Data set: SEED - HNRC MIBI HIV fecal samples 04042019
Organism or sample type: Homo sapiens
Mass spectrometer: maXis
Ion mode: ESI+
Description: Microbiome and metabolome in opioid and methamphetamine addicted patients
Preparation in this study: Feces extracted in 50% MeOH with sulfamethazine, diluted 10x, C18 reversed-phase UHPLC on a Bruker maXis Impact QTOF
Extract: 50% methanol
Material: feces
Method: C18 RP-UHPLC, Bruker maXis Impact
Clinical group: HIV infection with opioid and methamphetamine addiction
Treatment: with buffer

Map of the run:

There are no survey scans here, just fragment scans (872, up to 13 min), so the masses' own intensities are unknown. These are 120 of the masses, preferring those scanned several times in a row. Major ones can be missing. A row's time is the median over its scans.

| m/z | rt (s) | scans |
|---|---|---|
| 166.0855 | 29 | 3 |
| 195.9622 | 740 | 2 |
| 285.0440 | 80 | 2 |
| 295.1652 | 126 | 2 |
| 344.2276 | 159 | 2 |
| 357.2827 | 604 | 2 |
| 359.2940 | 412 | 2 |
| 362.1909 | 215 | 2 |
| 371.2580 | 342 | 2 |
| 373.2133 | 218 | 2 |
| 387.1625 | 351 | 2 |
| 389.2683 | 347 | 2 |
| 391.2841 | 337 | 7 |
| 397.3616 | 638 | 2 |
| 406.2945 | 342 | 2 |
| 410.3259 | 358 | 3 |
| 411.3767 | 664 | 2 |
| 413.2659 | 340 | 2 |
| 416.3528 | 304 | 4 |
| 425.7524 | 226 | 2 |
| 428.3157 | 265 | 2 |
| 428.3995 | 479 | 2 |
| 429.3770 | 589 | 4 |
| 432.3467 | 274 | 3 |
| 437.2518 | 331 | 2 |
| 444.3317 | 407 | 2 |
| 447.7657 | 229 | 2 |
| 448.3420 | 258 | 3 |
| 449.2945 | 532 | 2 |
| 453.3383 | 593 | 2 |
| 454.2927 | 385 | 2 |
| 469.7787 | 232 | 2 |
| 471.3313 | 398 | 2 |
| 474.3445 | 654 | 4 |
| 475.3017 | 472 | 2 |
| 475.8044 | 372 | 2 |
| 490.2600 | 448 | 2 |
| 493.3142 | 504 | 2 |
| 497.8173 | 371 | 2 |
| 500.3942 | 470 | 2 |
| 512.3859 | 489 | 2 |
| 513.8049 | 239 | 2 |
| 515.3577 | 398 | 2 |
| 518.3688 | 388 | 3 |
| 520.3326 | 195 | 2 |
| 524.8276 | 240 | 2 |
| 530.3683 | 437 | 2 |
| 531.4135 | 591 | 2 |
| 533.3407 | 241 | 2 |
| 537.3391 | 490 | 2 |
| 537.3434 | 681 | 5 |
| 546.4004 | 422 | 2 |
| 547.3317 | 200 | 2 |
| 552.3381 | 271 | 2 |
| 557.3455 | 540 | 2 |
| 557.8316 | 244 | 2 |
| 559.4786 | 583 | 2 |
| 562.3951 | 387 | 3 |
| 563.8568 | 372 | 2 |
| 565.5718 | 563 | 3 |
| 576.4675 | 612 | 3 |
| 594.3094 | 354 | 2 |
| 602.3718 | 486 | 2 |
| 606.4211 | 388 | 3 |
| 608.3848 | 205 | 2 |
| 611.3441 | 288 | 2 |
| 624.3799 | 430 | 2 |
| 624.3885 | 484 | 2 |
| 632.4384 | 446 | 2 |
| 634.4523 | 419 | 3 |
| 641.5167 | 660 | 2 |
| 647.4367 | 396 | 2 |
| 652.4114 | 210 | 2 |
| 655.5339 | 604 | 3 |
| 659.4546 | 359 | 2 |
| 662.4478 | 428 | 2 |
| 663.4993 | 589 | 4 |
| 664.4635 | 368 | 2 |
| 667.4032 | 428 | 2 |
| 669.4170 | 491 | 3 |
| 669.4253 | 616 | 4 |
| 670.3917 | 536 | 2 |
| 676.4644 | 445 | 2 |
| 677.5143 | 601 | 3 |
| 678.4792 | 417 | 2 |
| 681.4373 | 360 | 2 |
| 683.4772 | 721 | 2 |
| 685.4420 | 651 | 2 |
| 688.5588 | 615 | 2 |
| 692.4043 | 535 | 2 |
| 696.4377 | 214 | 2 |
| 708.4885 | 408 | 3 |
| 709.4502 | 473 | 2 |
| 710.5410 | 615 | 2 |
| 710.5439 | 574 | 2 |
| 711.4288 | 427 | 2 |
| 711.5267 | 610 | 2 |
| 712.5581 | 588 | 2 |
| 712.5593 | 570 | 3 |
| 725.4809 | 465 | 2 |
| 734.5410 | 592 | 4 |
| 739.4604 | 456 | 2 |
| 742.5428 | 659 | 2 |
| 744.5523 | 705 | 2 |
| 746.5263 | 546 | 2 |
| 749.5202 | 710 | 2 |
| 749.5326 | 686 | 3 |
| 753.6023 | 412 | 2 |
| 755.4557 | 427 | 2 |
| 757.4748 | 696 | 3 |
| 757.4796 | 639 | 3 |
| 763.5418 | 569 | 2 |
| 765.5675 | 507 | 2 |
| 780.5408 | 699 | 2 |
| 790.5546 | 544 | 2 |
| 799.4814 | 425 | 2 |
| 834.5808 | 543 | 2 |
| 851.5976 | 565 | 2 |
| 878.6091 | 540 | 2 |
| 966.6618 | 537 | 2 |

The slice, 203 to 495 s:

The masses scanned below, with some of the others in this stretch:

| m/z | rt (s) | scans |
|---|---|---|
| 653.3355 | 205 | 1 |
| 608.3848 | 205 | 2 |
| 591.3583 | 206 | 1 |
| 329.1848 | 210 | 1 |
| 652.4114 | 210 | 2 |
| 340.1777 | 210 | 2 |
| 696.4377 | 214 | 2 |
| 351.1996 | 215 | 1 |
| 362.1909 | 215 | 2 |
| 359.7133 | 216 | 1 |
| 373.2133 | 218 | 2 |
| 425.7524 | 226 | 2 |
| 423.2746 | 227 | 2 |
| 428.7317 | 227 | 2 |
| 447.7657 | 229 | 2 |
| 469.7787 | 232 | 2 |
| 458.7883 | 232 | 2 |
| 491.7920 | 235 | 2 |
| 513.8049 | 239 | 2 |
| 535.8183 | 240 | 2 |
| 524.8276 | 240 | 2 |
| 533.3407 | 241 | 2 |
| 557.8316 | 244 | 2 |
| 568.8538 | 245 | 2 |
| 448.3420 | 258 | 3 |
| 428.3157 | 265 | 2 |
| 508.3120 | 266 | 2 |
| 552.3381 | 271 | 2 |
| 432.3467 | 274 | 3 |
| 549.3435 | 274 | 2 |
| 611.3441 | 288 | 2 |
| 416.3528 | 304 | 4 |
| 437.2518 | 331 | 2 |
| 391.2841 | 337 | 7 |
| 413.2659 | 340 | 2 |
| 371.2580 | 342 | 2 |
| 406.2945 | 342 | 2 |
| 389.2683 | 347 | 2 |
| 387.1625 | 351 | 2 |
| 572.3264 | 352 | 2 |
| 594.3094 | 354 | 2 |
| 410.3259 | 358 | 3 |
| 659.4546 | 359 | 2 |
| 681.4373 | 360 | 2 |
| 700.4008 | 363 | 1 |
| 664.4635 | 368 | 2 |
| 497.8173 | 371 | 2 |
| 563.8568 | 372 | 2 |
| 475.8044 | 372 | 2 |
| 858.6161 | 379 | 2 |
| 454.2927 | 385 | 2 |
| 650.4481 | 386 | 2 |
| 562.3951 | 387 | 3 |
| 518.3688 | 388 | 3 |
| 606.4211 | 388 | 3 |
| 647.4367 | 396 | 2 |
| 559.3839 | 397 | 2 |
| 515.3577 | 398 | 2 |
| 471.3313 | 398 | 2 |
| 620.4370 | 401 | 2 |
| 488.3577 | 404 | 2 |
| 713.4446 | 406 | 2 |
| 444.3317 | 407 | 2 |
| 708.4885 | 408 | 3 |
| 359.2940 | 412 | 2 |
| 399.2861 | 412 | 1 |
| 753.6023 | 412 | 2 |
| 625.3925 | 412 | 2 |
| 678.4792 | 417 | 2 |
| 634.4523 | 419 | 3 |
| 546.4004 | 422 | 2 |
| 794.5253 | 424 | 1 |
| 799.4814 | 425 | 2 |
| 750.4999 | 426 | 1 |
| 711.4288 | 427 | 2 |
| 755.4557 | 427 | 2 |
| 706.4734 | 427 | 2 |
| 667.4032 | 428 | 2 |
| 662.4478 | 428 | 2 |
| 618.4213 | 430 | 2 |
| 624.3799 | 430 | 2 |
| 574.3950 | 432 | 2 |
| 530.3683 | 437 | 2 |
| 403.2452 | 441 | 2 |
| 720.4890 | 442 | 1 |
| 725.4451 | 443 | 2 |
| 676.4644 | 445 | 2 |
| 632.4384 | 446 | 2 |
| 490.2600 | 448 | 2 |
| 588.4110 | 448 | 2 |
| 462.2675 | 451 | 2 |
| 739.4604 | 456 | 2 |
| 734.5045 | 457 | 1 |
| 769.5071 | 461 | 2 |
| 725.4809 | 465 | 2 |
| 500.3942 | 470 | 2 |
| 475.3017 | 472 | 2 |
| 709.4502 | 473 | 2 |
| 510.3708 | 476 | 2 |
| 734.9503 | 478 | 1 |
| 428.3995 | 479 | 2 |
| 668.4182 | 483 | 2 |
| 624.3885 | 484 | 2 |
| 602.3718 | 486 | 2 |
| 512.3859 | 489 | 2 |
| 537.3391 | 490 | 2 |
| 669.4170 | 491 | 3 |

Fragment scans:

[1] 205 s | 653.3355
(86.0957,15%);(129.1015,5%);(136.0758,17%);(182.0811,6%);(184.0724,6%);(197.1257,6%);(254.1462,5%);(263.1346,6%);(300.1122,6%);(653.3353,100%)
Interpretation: Low-mass fragments fit 136.0758 C8H10NO+, 129.1015 C6H13N2O+, 86.0957 C5H12N+. No formula scored well. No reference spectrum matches.

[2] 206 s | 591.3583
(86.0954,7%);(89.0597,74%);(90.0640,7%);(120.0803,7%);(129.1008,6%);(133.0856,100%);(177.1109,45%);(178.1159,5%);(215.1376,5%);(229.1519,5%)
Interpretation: Likely HO-PEG13-OH, OCCOCCOCCOCCOCCOCCOCCOCCOCCOCCOCCOCCOCCO (C26H54O14, [M+H]+). Confidence 0.81. Likely class: Organooxygen compounds.
Peak assignments:
  89.0597 C4H9O2+ (*CCOCCO)
  133.0856 C6H13O3+ (*CCOCCOCCO)
  177.1109 C8H17O4+ (*CCOCCOCCOCCO)
Ranked candidates for C26H54O14 [M+H]+:
  HO-PEG13-OH, OCCOCCOCCOCCOCCOCCOCCOCCOCCOCCOCCOCCOCCO 81%
  none of these 19%

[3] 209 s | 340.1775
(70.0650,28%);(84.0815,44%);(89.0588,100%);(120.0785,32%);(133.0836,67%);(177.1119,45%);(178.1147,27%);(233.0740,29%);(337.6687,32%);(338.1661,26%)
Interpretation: Low-mass fragments fit 89.0588 C4H9O2+, 70.0650 C4H8N+. No formula scored well. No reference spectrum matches.

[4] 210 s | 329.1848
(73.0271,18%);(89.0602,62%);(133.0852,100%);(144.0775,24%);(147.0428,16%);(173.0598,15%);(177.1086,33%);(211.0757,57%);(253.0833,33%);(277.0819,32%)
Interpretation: C19H25N2O3+; most likely C19H24N2O3 as [M+H]+. No structure assigned. This scan alone may not settle the call. Confidence 0.76.
Peak assignments:
  147.0428 C9H7O2+
  173.0598 C11H9O2+
Ranked candidates for C19H24N2O3 [M+H]+:
  COc1ccc(OCC(=O)NCCc2ccc(N(C)C)cc2)cc1 9%
  COc1ccccc1OCC(=O)NCCc1ccc(N(C)C)cc1 3%
  none of these 88%

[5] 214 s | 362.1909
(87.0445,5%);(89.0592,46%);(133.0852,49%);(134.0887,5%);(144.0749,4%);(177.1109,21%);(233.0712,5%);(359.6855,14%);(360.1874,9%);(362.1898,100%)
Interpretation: Low-mass fragments fit 133.0852 C6H13O3+, 89.0592 C4H9O2+. No formula scored well. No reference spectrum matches.

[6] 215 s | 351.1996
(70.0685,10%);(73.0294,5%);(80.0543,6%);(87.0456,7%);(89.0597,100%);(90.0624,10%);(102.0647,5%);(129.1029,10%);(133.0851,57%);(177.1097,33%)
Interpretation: Low-mass fragments fit 133.0851 C6H13O3+, 89.0597 C4H9O2+. No formula scored well. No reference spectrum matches.

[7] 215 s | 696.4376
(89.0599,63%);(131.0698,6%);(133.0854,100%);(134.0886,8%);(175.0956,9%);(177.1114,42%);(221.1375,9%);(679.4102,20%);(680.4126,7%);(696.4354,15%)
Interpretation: Likely HO-PEG15-OH, OCCOCCOCCOCCOCCOCCOCCOCCOCCOCCOCCOCCOCCOCCOCCO (C30H62O16, [M+NH4]+). Confidence 0.76. Likely class: Organooxygen compounds.
Peak assignments:
  89.0599 C4H9O2+ (*CCOCCO)
  131.0698 C6H11O3+
  133.0854 C6H13O3+ (*CCOCCOCCO)
  175.0956 C8H15O4+
  177.1114 C8H17O4+ (*CCOCCOCCOCCO)
  221.1375 C10H21O5+ (*CCOCCOCCOCCOCCO)
  679.4102 C30H63O16+ (loss of NH3)
  696.4354 precursor
Ranked candidates for C30H62O16 [M+NH4]+:
  HO-PEG15-OH, OCCOCCOCCOCCOCCOCCOCCOCCOCCOCCOCCOCCOCCOCCOCCO 76%
  none of these 24%

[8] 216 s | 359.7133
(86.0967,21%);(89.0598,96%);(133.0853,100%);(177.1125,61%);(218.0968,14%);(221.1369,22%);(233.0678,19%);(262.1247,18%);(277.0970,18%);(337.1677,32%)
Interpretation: Low-mass fragments fit 133.0853 C6H13O3+, 89.0598 C4H9O2+, 86.0967 C5H12N+. No formula scored well. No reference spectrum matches.

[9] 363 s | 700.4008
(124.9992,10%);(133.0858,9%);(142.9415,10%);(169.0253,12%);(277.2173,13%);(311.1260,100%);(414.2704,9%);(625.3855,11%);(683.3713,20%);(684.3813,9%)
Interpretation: Precursor loses NH3 to 683.3713. Low-mass fragments fit 133.0858 C6H13O3+. No formula scored well. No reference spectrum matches.

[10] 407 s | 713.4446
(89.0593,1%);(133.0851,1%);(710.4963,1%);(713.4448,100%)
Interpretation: C36H66NaO12+; most likely C36H66O12 as [M+Na]+. No structure assigned. Another ion of the same compound would help confirm this. Confidence 0.91.
Peak assignments:
  89.0593 C4H9O2+
  133.0851 C6H13O3+
  713.4448 precursor

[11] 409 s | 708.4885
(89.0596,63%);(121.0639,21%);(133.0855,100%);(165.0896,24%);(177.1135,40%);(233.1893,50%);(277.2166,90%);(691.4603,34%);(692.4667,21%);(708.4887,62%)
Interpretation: Composition C36H70NO12+; not identified further. Confidence 0.99.
Peak assignments:
  89.0596 C4H9O2+
  121.0639 C8H9O+
  133.0855 C6H13O3+
  165.0896 C10H13O2+
  177.1135 C11H15NO+•
  233.1893 C16H25O+
  691.4603 C36H67O12+ (loss of NH3)
  708.4887 precursor

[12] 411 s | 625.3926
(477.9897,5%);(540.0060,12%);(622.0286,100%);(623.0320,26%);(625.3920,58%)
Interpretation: Ion formula probably C32H58NaO10+. Another ion of the same compound would help confirm this. Some main peaks are unassigned, so the spectrum may be mixed.

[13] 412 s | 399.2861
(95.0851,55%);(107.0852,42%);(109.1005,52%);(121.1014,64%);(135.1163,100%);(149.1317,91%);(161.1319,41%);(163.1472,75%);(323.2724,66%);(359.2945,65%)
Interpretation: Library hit: Lithocholic acid; C24H40O3; [M+Na]+; CC(CCC(=O)O)C1CCC2C3CCC4CC(O)CCC4(C)C3CCC12C.
Peak assignments:
  95.0851 C7H11+
  107.0852 C8H11+
  109.1005 C8H13+
  121.1014 C9H13+
  135.1163 C10H15+
  149.1317 C11H17+
  161.1319 C12H17+
  163.1472 C12H19+
  323.2724 C24H35+
  359.2945 C24H39O2+ (loss of HNaO)

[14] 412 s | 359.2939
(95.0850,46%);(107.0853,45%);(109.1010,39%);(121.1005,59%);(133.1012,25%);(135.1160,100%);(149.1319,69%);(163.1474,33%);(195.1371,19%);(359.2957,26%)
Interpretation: Comes out with scan 13, and together they fit one molecule, C24H40O3, as [M+Na]+ there and [M+H-H2O]+ here. So this ion is probably C24H39O2+.
Peak assignments:
  95.0850 C7H11+
  107.0853 C8H11+
  109.1010 C8H13+
  121.1005 C9H13+
  133.1012 C10H13+
  135.1160 C10H15+
  149.1319 C11H17+
  163.1474 C12H19+
  195.1371 C12H19O2+
  359.2957 precursor

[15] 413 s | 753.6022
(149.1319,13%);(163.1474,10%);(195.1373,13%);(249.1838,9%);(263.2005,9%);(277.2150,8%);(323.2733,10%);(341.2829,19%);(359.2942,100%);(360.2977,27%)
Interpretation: Composition C48H81O6+; not identified further. Confidence 1.00.
Peak assignments:
  149.1319 C11H17+
  163.1474 C12H19+
  195.1373 C12H19O2+
  249.1838 C16H25O2+
  263.2005 C17H27O2+
  277.2150 C18H29O2+
  323.2733 C24H35+
  341.2829 C24H37O+
  359.2942 C24H39O2+

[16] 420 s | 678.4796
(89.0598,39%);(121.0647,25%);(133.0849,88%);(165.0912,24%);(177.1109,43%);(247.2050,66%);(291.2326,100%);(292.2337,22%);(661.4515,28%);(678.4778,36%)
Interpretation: Ion formula probably C35H68NO11+. Confidence 0.78.
Peak assignments:
  89.0598 C4H9O2+
  121.0647 C8H9O+
  133.0849 C6H13O3+
  165.0912 C10H13O2+
  177.1109 C8H17O4+
  247.2050 C17H27O+
  661.4515 C35H65O11+ (loss of NH3)
  678.4778 precursor

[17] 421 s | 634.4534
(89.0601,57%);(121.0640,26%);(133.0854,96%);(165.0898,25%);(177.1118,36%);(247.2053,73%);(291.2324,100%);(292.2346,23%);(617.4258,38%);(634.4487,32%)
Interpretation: Tentatively Nonoxynol-9, CCCCCCCCCc1ccc(OCCOCCOCCOCCOCCOCCOCCOCCOCCO)cc1 (C33H60O10, [M+NH4]+). Confidence 0.54.
Peak assignments:
  89.0601 C4H9O2+
  121.0640 C8H9O+
  133.0854 C6H13O3+
  165.0898 C10H13O2+
  177.1118 C8H17O4+
  247.2053 C17H27O+
  617.4258 C33H61O10+ (loss of NH3)
  634.4487 precursor
Ranked candidates for C33H60O10 [M+NH4]+:
  Nonoxynol-9, CCCCCCCCCc1ccc(OCCOCCOCCOCCOCCOCCOCCOCCOCCO)cc1 54%
  CCC(C)CCC(CC)c1ccc(OCCOCCOCCOCCOCCOCCOCCOCCOCCO)cc1 7%
  CCC(C)CC(C)(CC)c1ccc(OCCOCCOCCOCCOCCOCCOCCOCCOCCO)cc1 6%
  CCCCCCC(C)(C)c1ccc(OCCOCCOCCOCCOCCOCCOCCOCCOCCO)cc1 5%
  none of these 28%

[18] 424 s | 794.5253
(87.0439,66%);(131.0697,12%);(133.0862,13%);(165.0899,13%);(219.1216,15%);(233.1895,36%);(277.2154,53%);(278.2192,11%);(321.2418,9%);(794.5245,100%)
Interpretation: C40H76NO14+; most likely C40H72O14 as [M+NH4]+. No structure assigned. Confidence 0.95.
Peak assignments:
  87.0439 C4H7O2+
  131.0697 C6H11O3+
  133.0862 C6H13O3+
  165.0899 C10H13O2+
  219.1216 C10H19O5+
  233.1895 C16H25O+
  277.2154 C18H29O2+
  321.2418 C20H33O3+
  794.5245 precursor
Ranked candidates for C40H72O14 [M+NH4]+:
  CCCCCCCCc1ccc(OCCOCCOCCOCCOCCOCCOCCOCCOCCOCCOCCOCCOC(C)=O)cc1 28%
  CC(=O)OCCOCCOCCOCCOCCOCCOCCOCCOCCOCCOCCOCCOc1ccc(C(C)(C)CC(C)(C)C)cc1 (in silico) 8%
  none of these 64%

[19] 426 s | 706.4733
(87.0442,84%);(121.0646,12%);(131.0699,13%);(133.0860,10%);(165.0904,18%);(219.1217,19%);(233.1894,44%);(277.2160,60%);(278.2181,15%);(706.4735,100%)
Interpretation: C36H68NO12+; most likely C36H64O12 as [M+NH4]+. No structure assigned. Confidence 0.98.
Peak assignments:
  87.0442 C4H7O2+
  121.0646 C8H9O+
  131.0699 C6H11O3+
  133.0860 C6H13O3+
  165.0904 C10H13O2+
  219.1217 C10H19O5+
  233.1894 C16H25O+
  277.2160 C18H29O2+
  706.4735 precursor
Ranked candidates for C36H64O12 [M+NH4]+:
  CCCCCCCCc1ccc(OCCOCCOCCOCCOCCOCCOCCOCCOCCOCCOC(C)=O)cc1 20%
  CC(=O)OCCOCCOCCOCCOCCOCCOCCOCCOCCOCCOc1ccc(C(C)(C)CC(C)(C)C)cc1 (in silico) 13%
  none of these 67%

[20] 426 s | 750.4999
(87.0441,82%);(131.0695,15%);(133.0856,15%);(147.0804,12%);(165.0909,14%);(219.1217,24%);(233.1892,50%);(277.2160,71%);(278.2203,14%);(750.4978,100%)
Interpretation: Tentatively CCCCCCCCc1ccc(OCCOCCOCCOCCOCCOCCOCCOCCOCCOCCOCCOC(C)=O)cc1 or a related isomer (C38H68O13, [M+NH4]+). Confidence 0.51.
Peak assignments:
  87.0441 C4H7O2+
  131.0695 C6H11O3+
  133.0856 C6H13O3+
  147.0804 C10H11O+
  165.0909 C10H13O2+
  219.1217 C10H19O5+
  233.1892 C16H25O+
  277.2160 C18H29O2+
  750.4978 precursor

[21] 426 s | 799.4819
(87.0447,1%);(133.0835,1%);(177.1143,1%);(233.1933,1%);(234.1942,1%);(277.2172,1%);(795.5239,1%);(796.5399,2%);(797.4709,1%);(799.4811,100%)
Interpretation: Elutes with scan 18, and together they fit one molecule, C40H72O14, as [M+NH4]+ there and [M+Na]+ here. That would make the ion C40H72NaO14+.

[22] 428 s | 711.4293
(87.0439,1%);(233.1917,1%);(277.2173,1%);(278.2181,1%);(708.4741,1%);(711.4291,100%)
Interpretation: Appears at about the same time as scan 19, and the two masses fit one molecule, C36H64O12, as [M+NH4]+ there and [M+Na]+ here. That would make the ion C36H64NaO12+.

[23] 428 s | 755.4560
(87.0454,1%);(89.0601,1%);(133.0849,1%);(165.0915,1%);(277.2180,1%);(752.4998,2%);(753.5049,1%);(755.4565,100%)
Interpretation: Appears at about the same time as scan 20, and together they fit one molecule, C38H68O13, as [M+NH4]+ there and [M+Na]+ here. That would make the ion C38H68NaO13+.

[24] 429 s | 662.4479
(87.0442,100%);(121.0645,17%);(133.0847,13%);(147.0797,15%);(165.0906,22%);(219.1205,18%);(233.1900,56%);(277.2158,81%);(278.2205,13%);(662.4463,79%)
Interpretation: Tentatively CCCCCCCCc1ccc(OCCOCCOCCOCCOCCOCCOCCOCCOCCOC(C)=O)cc1 or a related isomer (C34H60O11, [M+NH4]+). Confidence 0.52.
Peak assignments:
  87.0442 C4H7O2+
  121.0645 C8H9O+
  133.0847 C6H13O3+
  147.0797 C10H11O+
  165.0906 C10H13O2+
  233.1900 C16H25O+
  277.2158 C18H29O2+
  662.4463 precursor
Ranked candidates for C34H60O11 [M+NH4]+:
  CCCCCCCCc1ccc(OCCOCCOCCOCCOCCOCCOCCOCCOCCOC(C)=O)cc1 22%
  CC(=O)OCCOCCOCCOCCOCCOCCOCCOCCOCCOc1ccc(C(C)(C)CC(C)(C)C)cc1 (in silico) 6%
  none of these 72%

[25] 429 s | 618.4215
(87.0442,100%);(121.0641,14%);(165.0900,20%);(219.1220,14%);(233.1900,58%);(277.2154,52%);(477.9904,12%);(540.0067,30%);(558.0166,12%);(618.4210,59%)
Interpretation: Tentatively CCCCCCCCc1ccc(OCCOCCOCCOCCOCCOCCOCCOCCOC(C)=O)cc1 or a related isomer (C32H56O10, [M+NH4]+). Confidence 0.51.
Peak assignments:
  87.0442 C4H7O2+
  121.0641 C8H9O+
  165.0900 C10H13O2+
  219.1220 C10H19O5+
  233.1900 C16H25O+
  277.2154 C18H29O2+
  618.4210 precursor
Ranked candidates for C32H56O10 [M+NH4]+:
  CCCCCCCCc1ccc(OCCOCCOCCOCCOCCOCCOCCOCCOC(C)=O)cc1 28%
  CC(=O)OCCOCCOCCOCCOCCOCCOCCOCCOc1ccc(C(C)(C)CC(C)(C)C)cc1 (in silico) 11%
  none of these 61%

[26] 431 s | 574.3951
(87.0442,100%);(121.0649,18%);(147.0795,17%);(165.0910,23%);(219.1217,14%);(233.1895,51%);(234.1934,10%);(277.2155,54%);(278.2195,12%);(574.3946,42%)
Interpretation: C30H56NO9+; most likely C30H52O9 as [M+NH4]+. No structure assigned. Confidence 0.98.
Peak assignments:
  87.0442 C4H7O2+
  121.0649 C8H9O+
  147.0795 C10H11O+
  165.0910 C10H13O2+
  219.1217 C10H19O5+
  233.1895 C16H25O+
  277.2155 C18H29O2+
  574.3946 precursor
Ranked candidates for C30H52O9 [M+NH4]+:
  CC(=O)OCCOCCOCCOCCOCCOCCOCCOc1ccc(C(C)(C)CC(C)(C)C)cc1 (in silico) 18%
  CCCCCCCCc1ccc(OCCOCCOCCOCCOCCOCCOCCOC(C)=O)cc1 17%
  CCCCCCCCc1ccc(OCCOCCOCCOCCOCCOCCOCCOCC=O)cc1 4%
  none of these 61%

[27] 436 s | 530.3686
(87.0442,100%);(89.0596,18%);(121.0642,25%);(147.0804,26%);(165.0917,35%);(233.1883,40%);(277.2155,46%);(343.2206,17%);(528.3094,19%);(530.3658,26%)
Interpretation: C28H52NO8+; most likely C28H48O8 as [M+NH4]+. No structure assigned. This scan alone may not settle the call. Confidence 0.88.
Peak assignments:
  87.0442 C4H7O2+
  121.0642 C8H9O+
  147.0804 C10H11O+
  233.1883 C16H25O+
  277.2155 C18H29O2+
  530.3658 precursor

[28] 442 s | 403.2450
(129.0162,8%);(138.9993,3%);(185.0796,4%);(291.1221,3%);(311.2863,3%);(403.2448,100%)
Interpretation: Ion formula probably C22H36NaO5+. This scan alone may not settle the call. Confidence 0.87.
Peak assignments:
  129.0162 C3H6NaO4+
  138.9993 C4H4NaO4+
  185.0796 C9H13O4+
  403.2448 precursor

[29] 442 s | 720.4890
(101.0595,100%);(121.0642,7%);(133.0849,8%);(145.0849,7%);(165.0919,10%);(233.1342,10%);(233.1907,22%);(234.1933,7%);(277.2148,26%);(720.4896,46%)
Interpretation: C37H70NO12+; most likely C37H66O12 as [M+NH4]+. No structure assigned. Confidence 0.99.
Peak assignments:
  101.0595 C5H9O2+
  121.0642 C8H9O+
  133.0849 C6H13O3+
  145.0849 C7H13O3+
  277.2148 C18H29O2+
  720.4896 precursor
Ranked candidates for C37H66O12 [M+NH4]+:
  CCCCCCCCc1ccc(OCCOCCOCCOCCOCCOCCOCCOCCOCCOCCOC(=O)CC)cc1 (in silico) 16%
  CCC(=O)OCCOCCOCCOCCOCCOCCOCCOCCOCCOCCOc1ccc(C(C)(C)CC(C)(C)C)cc1 (in silico) 6%
  CCCCCCCCc1ccc(OCCOCCOCCOCCOCCOCCOCCOCCOCCOCCC(=O)OCC)cc1 5%
  none of these 73%

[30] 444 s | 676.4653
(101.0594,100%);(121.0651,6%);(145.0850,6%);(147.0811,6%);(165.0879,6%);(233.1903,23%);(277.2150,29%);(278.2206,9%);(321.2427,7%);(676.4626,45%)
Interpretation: C35H66NO11+; most likely C35H62O11 as [M+NH4]+. No structure assigned. Confidence 0.98.
Peak assignments:
  101.0594 C5H9O2+
  121.0651 C8H9O+
  145.0850 C7H13O3+
  277.2150 C18H29O2+
  676.4626 precursor
Ranked candidates for C35H62O11 [M+NH4]+:
  CCC(=O)OCCOCCOCCOCCOCCOCCOCCOCCOCCOc1ccc(C(C)(C)CC(C)(C)C)cc1 (in silico) 11%
  none of these 89%

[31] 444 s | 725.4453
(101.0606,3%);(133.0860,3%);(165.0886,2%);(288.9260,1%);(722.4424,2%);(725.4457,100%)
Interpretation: Elutes with scan 29, and together they fit one molecule, C37H66O12, as [M+NH4]+ there and [M+Na]+ here. So this ion is probably C37H66NaO12+.

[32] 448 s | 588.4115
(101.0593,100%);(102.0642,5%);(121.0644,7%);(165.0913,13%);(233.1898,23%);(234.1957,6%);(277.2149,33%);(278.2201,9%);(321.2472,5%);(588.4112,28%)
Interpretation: C31H58NO9+; most likely C31H54O9 as [M+NH4]+. No structure assigned. Confidence 0.98.
Peak assignments:
  101.0593 C5H9O2+
  121.0644 C8H9O+
  165.0913 C10H13O2+
  233.1898 C16H25O+
  277.2149 C18H29O2+
  588.4112 precursor
Ranked candidates for C31H54O9 [M+NH4]+:
  CCCCCCCCc1ccc(OCCOCCOCCOCCOCCOCCOCCOC(=O)CC)cc1 (in silico) 18%
  CCCCCCCCc1ccc(OCCOCCOCCOCCOCCOCCOCCC(=O)OCC)cc1 5%
  CCC(=O)OCCOCCOCCOCCOCCOCCOCCOc1ccc(C(C)(C)CC(C)(C)C)cc1 (in silico) 3%
  none of these 74%

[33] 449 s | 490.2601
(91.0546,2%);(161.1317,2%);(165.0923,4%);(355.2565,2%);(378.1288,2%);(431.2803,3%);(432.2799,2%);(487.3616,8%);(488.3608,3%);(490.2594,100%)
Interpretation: Ion formula probably C25H41NNaO5S+. Another ion of the same compound would help confirm this.

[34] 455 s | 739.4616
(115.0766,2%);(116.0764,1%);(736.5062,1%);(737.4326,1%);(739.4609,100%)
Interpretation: Composition C38H68NaO12+; not identified further. Another ion of the same compound would help confirm this.

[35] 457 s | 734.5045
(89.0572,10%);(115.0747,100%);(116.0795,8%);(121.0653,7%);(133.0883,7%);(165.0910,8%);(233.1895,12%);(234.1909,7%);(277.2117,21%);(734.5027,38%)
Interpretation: Tentatively CCCCCCCCc1ccc(OCCOCCOCCOCCOCCOCCOCCOCCOCCOCCOC(=O)CCC)cc1 (C38H68O12, [M+NH4]+). Confidence 0.60.
Peak assignments:
  115.0747 C6H11O2+
  121.0653 C8H9O+
  165.0910 C10H13O2+
  233.1895 C16H25O+
  734.5027 precursor
Ranked candidates:
  CCCCCCCCc1ccc(OCCOCCOCCOCCOCCOCCOCCOCCOCCOCCOC(=O)CCC)cc1 as [M+NH4]+ 60%
  C=COCCOCCOCCOCCOCCOCCOCCOCCOCCOCCOCCOc1ccc(CCCCCCCC)cc1 as [M+NH4]+ 5%
  CCCCCCCCc1ccc(OCCOCCOCCOCCOCCOCCOCCOCCOCCOCCOCCOCCN)cc1 as [M+H]+ 4%
  CCCC(=O)OCCOCCOCCOCCOCCOCCOCCOCCOCCOCCOc1ccc(C(C)(C)CC(C)(C)C)cc1 as [M+NH4]+ (in silico) 3%
  none of these 28%

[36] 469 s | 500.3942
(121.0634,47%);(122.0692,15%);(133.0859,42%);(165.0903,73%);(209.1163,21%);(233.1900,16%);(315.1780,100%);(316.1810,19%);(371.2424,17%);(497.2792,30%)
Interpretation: C28H54NO6+; most likely C28H50O6 as [M+NH4]+. No structure assigned. Confidence 0.96. Likely class: Benzene and substituted derivatives.
Peak assignments:
  121.0634 C8H9O+
  165.0903 C10H13O2+
  209.1163 C12H17O3+
  233.1900 C16H25O+
  315.1780 C16H27O6+
  371.2424 C20H35O6+
Ranked candidates for C28H50O6 [M+NH4]+:
  CC(C)(C)CC(C)(C)c1ccc(OCCOCCOCCOCCOCCOC(C)(C)C)cc1 (in silico) 19%
  none of these 81%

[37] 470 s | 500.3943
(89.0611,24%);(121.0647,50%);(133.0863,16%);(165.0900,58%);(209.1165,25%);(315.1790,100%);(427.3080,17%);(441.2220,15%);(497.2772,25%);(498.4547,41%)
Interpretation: C28H54NO6+; most likely C28H50O6 as [M+NH4]+. No structure assigned. Confidence 0.80.
Peak assignments:
  121.0647 C8H9O+
  165.0900 C10H13O2+
  209.1165 C12H17O3+
  315.1790 C16H27O6+
Ranked candidates for C28H50O6 [M+NH4]+:
  CC(C)(C)CC(C)(C)c1ccc(OCCOCCOCCOCCOCCOC(C)(C)C)cc1 (in silico) 20%
  none of these 80%

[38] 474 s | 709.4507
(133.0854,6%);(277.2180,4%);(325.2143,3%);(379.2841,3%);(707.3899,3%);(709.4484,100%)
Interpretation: Ion formula probably C37H66NaO11+. Another ion of the same compound would help confirm this. Confidence 0.72.
Peak assignments:
  325.2143 C22H29O2+
  379.2841 C23H39O4+
  709.4484 precursor

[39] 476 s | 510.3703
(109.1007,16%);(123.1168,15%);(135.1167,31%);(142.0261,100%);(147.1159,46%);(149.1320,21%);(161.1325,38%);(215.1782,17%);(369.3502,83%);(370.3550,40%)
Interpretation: C29H52NO4P, [M+H]+, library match (level 2). SMILES C(CC(C)C)CC(C)C1CCC2C3CC=C4CC(OP(=O)(O)OCCN)CCC4(C)C3CCC12C A positional isomer or stereoisomer could give the same spectrum.
Peak assignments:
  109.1007 C8H13+
  123.1168 C9H15+
  135.1167 C10H15+
  142.0261 C2H9NO4P+
  147.1159 C11H15+
  149.1320 C11H17+
  161.1325 C12H17+
  215.1782 C16H23+
  369.3502 C27H45+ (*C1CCC2(C)C(=CCC3C2CCC2(C)C(C(C)CCCC(C)C)CCC32)C1)

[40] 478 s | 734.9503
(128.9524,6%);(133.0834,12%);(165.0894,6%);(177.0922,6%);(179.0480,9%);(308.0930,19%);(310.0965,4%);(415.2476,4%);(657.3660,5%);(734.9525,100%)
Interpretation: No formula scored well. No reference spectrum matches.

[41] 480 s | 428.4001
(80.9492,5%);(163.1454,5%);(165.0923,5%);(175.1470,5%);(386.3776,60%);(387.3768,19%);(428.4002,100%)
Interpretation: Ion formula probably C28H50N3+. Confidence 0.58.
Peak assignments:
  175.1470 C13H19+
  386.3776 C27H48N+ (loss of CH2N2)
  428.4002 precursor

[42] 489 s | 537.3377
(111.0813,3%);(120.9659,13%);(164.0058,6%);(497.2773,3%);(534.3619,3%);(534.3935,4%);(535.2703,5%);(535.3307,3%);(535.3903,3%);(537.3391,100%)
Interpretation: Likely siloxane background ion. This scan alone may not settle the call. Confidence 0.92.

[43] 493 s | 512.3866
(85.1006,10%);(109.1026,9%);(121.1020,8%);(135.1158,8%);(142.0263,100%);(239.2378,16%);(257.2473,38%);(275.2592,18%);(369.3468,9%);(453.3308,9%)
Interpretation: C29H55NO4P+; most likely C29H54NO4P as [M+H]+. No structure assigned. Confidence 0.82.
Peak assignments:
  85.1006 C6H13+
  135.1158 C10H15+
  142.0263 C2H9NO4P+
  275.2592 C19H33N+•
Ranked candidates for C29H54NO4P [M+H]+:
  CC(C)CCCC(C)C1CCC2C3CCC4CC(OP(=O)(O)OCCN)CCC4(C)C3CCC12C (in silico) 18%
  CC(C)CCCC(C)C1CCC2C3CCC4CC(NCCOP(=O)(O)O)CCC4(C)C3CCC12C (in silico) 3%
  none of these 79%

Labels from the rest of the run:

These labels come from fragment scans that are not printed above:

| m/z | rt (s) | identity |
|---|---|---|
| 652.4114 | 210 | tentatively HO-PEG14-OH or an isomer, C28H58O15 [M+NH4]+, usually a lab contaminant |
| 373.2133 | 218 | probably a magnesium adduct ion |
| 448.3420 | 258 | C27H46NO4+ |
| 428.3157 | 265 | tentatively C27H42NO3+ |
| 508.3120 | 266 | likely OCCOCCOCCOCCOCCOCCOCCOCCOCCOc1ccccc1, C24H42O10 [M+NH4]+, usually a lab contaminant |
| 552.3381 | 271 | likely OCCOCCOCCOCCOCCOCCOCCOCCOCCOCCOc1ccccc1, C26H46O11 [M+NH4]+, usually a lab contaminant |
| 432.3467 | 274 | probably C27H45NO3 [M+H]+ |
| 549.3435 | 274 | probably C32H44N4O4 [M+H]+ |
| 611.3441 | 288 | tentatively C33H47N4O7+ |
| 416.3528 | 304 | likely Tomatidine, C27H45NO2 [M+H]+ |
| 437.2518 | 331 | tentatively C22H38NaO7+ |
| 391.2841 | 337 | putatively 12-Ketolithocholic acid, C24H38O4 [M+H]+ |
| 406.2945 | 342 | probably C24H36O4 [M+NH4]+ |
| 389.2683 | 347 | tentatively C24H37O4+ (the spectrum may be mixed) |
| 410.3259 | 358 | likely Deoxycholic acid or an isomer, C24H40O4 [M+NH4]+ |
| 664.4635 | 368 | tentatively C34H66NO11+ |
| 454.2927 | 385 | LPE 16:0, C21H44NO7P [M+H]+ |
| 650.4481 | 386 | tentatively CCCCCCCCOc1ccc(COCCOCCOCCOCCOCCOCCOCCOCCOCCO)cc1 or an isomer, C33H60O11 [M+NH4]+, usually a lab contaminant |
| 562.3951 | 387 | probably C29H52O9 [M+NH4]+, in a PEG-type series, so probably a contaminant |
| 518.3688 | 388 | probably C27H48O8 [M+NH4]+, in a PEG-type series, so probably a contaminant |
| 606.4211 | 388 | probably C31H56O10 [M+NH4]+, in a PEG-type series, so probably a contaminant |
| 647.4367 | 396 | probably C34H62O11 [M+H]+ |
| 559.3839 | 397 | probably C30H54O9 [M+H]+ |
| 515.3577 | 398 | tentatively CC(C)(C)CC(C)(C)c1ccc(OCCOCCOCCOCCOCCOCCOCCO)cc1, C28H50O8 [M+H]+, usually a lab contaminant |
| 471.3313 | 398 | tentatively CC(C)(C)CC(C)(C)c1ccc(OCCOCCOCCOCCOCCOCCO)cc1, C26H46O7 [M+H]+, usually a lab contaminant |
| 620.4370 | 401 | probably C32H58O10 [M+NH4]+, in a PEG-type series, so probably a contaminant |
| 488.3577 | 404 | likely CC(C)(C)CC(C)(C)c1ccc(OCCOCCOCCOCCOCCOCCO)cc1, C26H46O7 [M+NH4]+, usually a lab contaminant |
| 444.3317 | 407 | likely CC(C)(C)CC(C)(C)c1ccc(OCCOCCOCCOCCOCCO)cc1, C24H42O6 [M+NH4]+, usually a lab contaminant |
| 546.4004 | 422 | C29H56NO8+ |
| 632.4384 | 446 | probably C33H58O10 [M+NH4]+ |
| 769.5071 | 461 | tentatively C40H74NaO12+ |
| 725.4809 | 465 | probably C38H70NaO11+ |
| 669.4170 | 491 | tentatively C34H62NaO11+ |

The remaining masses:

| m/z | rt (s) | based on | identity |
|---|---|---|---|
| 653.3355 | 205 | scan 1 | not assigned |
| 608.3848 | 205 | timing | probably [M+NH4]+ of the molecule that gives 591.3583 (likely HO-PEG13-OH), usually a lab contaminant |
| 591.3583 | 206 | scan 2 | likely HO-PEG13-OH, C26H54O14 [M+H]+, usually a lab contaminant |
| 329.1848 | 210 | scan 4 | probably C19H24N2O3 [M+H]+ |
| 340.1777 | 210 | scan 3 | not assigned |
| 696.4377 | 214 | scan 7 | likely HO-PEG15-OH, C30H62O16 [M+NH4]+, usually a lab contaminant |
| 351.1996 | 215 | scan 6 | not assigned |
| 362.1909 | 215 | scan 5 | not assigned |
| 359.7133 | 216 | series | likely an ethoxylated polymer, in a series with steps of C2H4O |
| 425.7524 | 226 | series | likely an ethoxylated polymer, in a series with steps of C2H4O |
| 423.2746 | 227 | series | likely an ethoxylated polymer, in a series with steps of C2H4O |
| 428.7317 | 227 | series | likely an ethoxylated polymer, in a series with steps of C2H4O |
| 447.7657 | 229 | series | likely an ethoxylated polymer, in a series with steps of C2H4O |
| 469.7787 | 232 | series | likely an ethoxylated polymer, in a series with steps of C2H4O |
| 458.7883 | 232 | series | likely an ethoxylated polymer, in a series with steps of C2H4O |
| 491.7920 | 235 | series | likely an ethoxylated polymer, in a series with steps of C2H4O |
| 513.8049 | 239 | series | likely an ethoxylated polymer, in a series with steps of C2H4O |
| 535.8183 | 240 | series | likely an ethoxylated polymer, in a series with steps of C2H4O |
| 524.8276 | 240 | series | likely an ethoxylated polymer, in a series with steps of C2H4O |
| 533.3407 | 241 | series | likely an ethoxylated polymer, in a series with steps of C2H4O |
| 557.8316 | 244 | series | likely an ethoxylated polymer, in a series with steps of C2H4O |
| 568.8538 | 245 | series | likely an ethoxylated polymer, in a series with steps of C2H4O |
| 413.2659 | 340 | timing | probably [M+Na]+ of the molecule that gives 391.2841 (putatively 12-Ketolithocholic acid) |
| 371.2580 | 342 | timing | probably [M+H-H2O]+ of the molecule that gives 406.2945 (C24H36O4) |
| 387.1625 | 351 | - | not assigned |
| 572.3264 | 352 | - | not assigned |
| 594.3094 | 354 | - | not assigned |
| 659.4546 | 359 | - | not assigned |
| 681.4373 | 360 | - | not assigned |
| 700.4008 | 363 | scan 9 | not assigned |
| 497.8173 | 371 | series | likely an ethoxylated polymer, in a series with steps of C2H4O |
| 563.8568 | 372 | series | likely an ethoxylated polymer, in a series with steps of C2H4O |
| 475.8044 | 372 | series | likely an ethoxylated polymer, in a series with steps of C2H4O |
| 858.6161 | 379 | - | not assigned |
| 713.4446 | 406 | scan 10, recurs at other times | probably C36H66O12 [M+Na]+ (perhaps background, or a peak's tail) |
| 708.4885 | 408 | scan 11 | C36H70NO12+, in a PEG-type series, so probably a contaminant |
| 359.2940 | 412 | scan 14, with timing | probably [M+H-H2O]+ of the molecule that gives 399.2861 (putatively Lithocholic acid) |
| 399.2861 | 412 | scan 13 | putatively Lithocholic acid, C24H40O3 [M+Na]+ |
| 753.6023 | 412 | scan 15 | C48H81O6+ |
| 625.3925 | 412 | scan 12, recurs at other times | tentatively C32H58NaO10+ (the spectrum may be mixed) (perhaps background, or a peak's tail) |
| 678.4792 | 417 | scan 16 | tentatively C35H68NO11+ |
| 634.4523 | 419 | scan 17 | tentatively Nonoxynol-9, C33H60O10 [M+NH4]+, usually a lab contaminant |
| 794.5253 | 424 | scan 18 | probably C40H72O14 [M+NH4]+, in a PEG-type series, so probably a contaminant |
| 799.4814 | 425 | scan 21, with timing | probably [M+Na]+ of the molecule that gives 794.5253 (C40H72O14), in a PEG-type series, so probably a contaminant |
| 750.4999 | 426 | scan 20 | tentatively CCCCCCCCc1ccc(OCCOCCOCCOCCOCCOCCOCCOCCOCCOCCOCCOC(C)=O)cc1 or an isomer, C38H68O13 [M+NH4]+, usually a lab contaminant |
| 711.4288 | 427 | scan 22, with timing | probably [M+Na]+ of the molecule that gives 706.4734 (C36H64O12), in a PEG-type series, so probably a contaminant |
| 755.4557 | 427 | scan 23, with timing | probably [M+Na]+ of the molecule that gives 750.4999 (C38H68O13), usually a lab contaminant |
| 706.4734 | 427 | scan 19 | probably C36H64O12 [M+NH4]+, in a PEG-type series, so probably a contaminant |
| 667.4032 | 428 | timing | probably [M+Na]+ of the molecule that gives 662.4478 (C34H60O11), usually a lab contaminant |
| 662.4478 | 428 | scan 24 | tentatively CCCCCCCCc1ccc(OCCOCCOCCOCCOCCOCCOCCOCCOCCOC(C)=O)cc1 or an isomer, C34H60O11 [M+NH4]+, usually a lab contaminant |
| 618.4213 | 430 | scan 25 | tentatively CCCCCCCCc1ccc(OCCOCCOCCOCCOCCOCCOCCOCCOC(C)=O)cc1 or an isomer, C32H56O10 [M+NH4]+, usually a lab contaminant |
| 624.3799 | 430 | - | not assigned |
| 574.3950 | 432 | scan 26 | probably C30H52O9 [M+NH4]+, in a PEG-type series, so probably a contaminant |
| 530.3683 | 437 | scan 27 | probably C28H48O8 [M+NH4]+, in a PEG-type series, so probably a contaminant |
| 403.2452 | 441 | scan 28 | tentatively C22H36NaO5+ |
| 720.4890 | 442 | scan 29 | probably C37H66O12 [M+NH4]+ |
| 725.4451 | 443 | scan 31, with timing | probably [M+Na]+ of the molecule that gives 720.4890 (C37H66O12) |
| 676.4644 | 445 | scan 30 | probably C35H62O11 [M+NH4]+ |
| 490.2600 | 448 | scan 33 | tentatively C25H41NNaO5S+ |
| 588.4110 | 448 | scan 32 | probably C31H54O9 [M+NH4]+ |
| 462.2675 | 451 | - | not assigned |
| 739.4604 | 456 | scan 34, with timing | probably [M+Na]+ of the molecule that gives 734.5045 (C38H68O12), usually a lab contaminant |
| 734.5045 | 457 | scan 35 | tentatively CCCCCCCCc1ccc(OCCOCCOCCOCCOCCOCCOCCOCCOCCOCCOC(=O)CCC)cc1, C38H68O12 [M+NH4]+, usually a lab contaminant |
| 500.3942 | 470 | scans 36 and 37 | probably C28H50O6 [M+NH4]+ |
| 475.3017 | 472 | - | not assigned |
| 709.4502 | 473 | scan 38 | tentatively C37H66NaO11+ |
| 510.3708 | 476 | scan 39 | putatively CC(C)CCCC(C)C1CCC2C3CC=C4CC(OP(=O)(O)OCCN)CCC4(C)C3CCC12C, C29H52NO4P [M+H]+ |
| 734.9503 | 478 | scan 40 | not assigned |
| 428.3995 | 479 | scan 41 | tentatively C28H50N3+ |
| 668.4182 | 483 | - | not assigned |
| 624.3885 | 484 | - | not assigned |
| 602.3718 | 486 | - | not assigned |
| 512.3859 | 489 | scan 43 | probably C29H54NO4P [M+H]+ |
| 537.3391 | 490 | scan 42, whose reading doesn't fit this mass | likely an ethoxylated polymer, in a series with steps of C2H4O |

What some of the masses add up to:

- At 206 s, 2 masses probably come from one molecule, likely HO-PEG13-OH (C26H54O14), usually a lab contaminant: 591.3583 [M+H]+ and 608.3848 [M+NH4]+.
- At 337 s, 2 masses probably come from one molecule, putatively 12-Ketolithocholic acid (C24H38O4): 391.2841 [M+H]+ and 413.2659 [M+Na]+.
- At 342 s, 2 masses probably come from one molecule, C24H36O4: 406.2945 [M+NH4]+ and 371.2580 [M+H-H2O]+.
- At 412 s, 2 masses probably come from one molecule, putatively Lithocholic acid (C24H40O3): 399.2861 [M+Na]+ and 359.2940 [M+H-H2O]+.
- At 424 s, 2 masses probably come from one molecule, C40H72O14, in a PEG-type series, so probably a contaminant: 794.5253 [M+NH4]+ and 799.4814 [M+Na]+.
- At 426 s, 2 masses probably come from one molecule, tentatively CCCCCCCCc1ccc(OCCOCCOCCOCCOCCOCCOCCOCCOCCOCCOCCOC(C)=O)cc1 or an isomer (C38H68O13), usually a lab contaminant: 750.4999 [M+NH4]+ and 755.4557 [M+Na]+.
- At 427 s, 2 masses probably come from one molecule, C36H64O12, in a PEG-type series, so probably a contaminant: 706.4734 [M+NH4]+ and 711.4288 [M+Na]+.
- At 428 s, 2 masses probably come from one molecule, tentatively CCCCCCCCc1ccc(OCCOCCOCCOCCOCCOCCOCCOCCOCCOC(C)=O)cc1 or an isomer (C34H60O11), usually a lab contaminant: 662.4478 [M+NH4]+ and 667.4032 [M+Na]+.
- At 442 s, 2 masses probably come from one molecule, C37H66O12: 720.4890 [M+NH4]+ and 725.4451 [M+Na]+.
- At 457 s, 2 masses probably come from one molecule, tentatively CCCCCCCCc1ccc(OCCOCCOCCOCCOCCOCCOCCOCCOCCOCCOC(=O)CCC)cc1 (C38H68O12), usually a lab contaminant: 734.5045 [M+NH4]+ and 739.4604 [M+Na]+.